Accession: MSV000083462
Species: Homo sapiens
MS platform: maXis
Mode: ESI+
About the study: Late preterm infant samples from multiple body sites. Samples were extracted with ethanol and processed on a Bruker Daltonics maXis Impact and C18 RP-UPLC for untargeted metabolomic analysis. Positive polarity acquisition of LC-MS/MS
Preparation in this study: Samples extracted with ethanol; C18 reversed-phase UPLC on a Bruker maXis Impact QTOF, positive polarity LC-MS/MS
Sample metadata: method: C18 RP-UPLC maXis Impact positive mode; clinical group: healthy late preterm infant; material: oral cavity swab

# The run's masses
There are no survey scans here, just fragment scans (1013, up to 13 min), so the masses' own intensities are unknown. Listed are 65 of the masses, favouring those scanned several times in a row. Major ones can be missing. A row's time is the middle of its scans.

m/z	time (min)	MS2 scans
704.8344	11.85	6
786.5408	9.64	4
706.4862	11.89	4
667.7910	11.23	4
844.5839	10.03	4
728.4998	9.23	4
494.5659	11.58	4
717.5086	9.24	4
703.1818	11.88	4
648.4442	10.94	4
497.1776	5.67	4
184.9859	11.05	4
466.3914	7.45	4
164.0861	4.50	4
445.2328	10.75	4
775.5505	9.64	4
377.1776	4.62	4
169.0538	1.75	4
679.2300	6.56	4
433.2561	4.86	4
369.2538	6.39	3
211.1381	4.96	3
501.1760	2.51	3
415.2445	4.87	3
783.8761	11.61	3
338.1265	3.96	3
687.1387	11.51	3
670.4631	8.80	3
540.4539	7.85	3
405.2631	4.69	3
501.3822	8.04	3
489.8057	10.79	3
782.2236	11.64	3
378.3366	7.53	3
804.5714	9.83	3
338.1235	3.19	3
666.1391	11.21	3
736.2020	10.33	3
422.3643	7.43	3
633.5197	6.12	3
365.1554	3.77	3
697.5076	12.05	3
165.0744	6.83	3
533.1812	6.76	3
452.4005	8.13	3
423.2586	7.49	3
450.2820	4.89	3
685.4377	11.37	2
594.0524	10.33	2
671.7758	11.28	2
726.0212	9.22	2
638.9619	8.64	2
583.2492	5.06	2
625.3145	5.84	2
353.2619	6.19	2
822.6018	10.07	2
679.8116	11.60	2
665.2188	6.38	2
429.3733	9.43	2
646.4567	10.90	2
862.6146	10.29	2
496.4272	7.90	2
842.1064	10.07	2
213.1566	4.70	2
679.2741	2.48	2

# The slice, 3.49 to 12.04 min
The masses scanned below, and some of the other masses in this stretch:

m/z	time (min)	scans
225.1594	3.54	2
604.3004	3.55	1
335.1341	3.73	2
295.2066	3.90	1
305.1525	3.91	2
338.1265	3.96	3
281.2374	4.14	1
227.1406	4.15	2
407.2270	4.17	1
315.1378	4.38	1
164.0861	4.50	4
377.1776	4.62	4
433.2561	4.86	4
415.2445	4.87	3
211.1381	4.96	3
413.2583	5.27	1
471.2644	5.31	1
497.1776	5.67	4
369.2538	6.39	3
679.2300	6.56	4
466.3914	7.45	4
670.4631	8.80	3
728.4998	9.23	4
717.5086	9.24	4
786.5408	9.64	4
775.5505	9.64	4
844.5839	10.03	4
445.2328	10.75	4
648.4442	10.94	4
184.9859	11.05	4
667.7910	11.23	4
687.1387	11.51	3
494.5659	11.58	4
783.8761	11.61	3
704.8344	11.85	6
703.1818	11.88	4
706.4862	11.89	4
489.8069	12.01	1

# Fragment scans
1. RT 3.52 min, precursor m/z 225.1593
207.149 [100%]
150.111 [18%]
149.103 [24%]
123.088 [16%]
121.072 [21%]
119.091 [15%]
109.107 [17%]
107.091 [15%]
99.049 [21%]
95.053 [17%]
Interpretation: Precursor loses H2O to 207.149. Formula candidates: C12H21N2O2+ 0.52. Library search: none.

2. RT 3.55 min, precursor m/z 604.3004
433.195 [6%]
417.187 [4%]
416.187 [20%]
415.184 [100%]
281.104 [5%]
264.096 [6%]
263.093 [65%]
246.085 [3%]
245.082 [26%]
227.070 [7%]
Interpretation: Best ion formula, uncertain: C26H46N5O9S+. Another ion of the same compound would help confirm this. (p = 0.50)

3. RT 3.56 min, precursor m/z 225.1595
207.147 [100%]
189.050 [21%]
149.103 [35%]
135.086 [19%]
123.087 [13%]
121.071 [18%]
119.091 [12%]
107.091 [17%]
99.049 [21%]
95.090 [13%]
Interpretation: Best ion formula, uncertain: C12H21N2O2+. The call may need more than this one scan. Some main peaks are unassigned, so the spectrum may be mixed.

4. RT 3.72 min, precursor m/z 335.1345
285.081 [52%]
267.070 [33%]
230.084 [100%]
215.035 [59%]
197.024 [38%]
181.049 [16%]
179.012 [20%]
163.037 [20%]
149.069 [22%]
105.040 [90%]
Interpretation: Precursor loses C5H8 to 267.070. Formula candidates: C15H19N4O5+ 0.22. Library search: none.

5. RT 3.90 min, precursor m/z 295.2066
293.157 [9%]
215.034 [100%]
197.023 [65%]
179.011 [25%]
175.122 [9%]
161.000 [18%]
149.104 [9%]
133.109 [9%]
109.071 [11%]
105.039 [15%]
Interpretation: No formula scored well. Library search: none.

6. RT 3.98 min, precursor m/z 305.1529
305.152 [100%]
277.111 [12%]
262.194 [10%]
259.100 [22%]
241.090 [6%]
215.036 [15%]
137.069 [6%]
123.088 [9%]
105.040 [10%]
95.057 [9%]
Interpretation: Best ion formula, uncertain: C19H22NaO2+. Another ion of the same compound would help confirm this.

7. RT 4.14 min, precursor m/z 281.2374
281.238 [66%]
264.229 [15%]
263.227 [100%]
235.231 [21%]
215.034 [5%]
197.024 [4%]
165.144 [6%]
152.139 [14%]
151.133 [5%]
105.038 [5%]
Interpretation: Precursor loses H2O to 263.227, CH2O2 to 235.231. No formula scored well. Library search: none.

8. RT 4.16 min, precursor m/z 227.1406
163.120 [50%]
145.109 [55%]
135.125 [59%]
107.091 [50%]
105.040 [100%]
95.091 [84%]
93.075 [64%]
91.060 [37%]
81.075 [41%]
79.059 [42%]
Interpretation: No formula scored well. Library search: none.

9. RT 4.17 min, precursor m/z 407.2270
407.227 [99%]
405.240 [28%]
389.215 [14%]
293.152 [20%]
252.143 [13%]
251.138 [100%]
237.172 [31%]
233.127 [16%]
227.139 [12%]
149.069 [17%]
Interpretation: Likely formula C18H32N4O5 ([M+Na]+, ion C18H32N4NaO5+). Another ion of the same compound would help confirm this. (p = 0.87).
Peak formulas, by exact mass: 293.152: C15H21N2O4+; 389.215: C18H30N4NaO4+ (H2O lost); 407.227: C18H32N4NaO5+ (precursor)

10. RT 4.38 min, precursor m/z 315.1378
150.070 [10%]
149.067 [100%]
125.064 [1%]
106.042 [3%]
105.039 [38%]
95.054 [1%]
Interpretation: Best ion formula, uncertain: C17H19N2O4+. This scan alone may not settle the call. (p = 0.70)

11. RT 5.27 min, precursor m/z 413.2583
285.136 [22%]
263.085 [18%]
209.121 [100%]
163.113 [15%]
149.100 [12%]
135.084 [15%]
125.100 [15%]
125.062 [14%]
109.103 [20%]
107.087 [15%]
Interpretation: By mass alone: 109.103 C8H13+, 107.087 C8H11+. No formula scored well. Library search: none.

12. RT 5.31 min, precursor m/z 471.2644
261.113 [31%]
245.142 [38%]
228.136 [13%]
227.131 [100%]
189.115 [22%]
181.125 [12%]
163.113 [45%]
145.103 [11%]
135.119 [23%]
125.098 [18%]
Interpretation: Best ion formula, uncertain: C24H39O9+. This scan alone may not settle the call. (p = 0.78).
Peak formulas, by exact mass: 125.098: C8H13O+; 163.113: C11H15O+; 181.125: C11H17O2+; 189.115: C9H17O4+; 227.131: C12H19O4+

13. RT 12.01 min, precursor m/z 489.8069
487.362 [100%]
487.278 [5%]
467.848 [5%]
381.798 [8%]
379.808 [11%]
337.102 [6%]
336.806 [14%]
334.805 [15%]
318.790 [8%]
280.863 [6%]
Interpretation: Likely inorganic or metal-containing ion. (p = 0.80)

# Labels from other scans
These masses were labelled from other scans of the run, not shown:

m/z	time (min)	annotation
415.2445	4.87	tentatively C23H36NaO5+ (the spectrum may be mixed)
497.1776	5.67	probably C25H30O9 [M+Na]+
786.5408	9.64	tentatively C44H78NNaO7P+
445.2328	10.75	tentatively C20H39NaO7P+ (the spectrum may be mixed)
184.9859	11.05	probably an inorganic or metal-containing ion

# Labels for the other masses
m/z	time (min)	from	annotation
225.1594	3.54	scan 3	tentatively C12H21N2O2+ (the spectrum may be mixed)
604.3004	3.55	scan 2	tentatively C26H46N5O9S+
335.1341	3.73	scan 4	not assigned
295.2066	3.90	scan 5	not assigned
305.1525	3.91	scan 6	tentatively C19H22NaO2+
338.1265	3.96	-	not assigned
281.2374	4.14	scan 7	not assigned
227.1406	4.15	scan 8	not assigned
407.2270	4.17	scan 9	probably C18H32N4O5 [M+Na]+
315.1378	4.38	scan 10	tentatively C17H19N2O4+
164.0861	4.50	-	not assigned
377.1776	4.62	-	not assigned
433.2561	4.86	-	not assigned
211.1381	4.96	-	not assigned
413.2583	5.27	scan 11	not assigned
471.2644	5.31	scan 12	tentatively C24H39O9+
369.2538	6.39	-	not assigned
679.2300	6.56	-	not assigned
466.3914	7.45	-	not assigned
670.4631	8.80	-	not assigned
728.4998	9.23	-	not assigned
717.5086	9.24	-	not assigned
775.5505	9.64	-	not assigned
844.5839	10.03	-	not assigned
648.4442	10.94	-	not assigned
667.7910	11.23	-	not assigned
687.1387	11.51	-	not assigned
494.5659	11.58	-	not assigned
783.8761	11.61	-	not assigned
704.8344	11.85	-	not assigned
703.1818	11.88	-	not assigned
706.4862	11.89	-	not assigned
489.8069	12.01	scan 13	probably an inorganic or metal-containing ion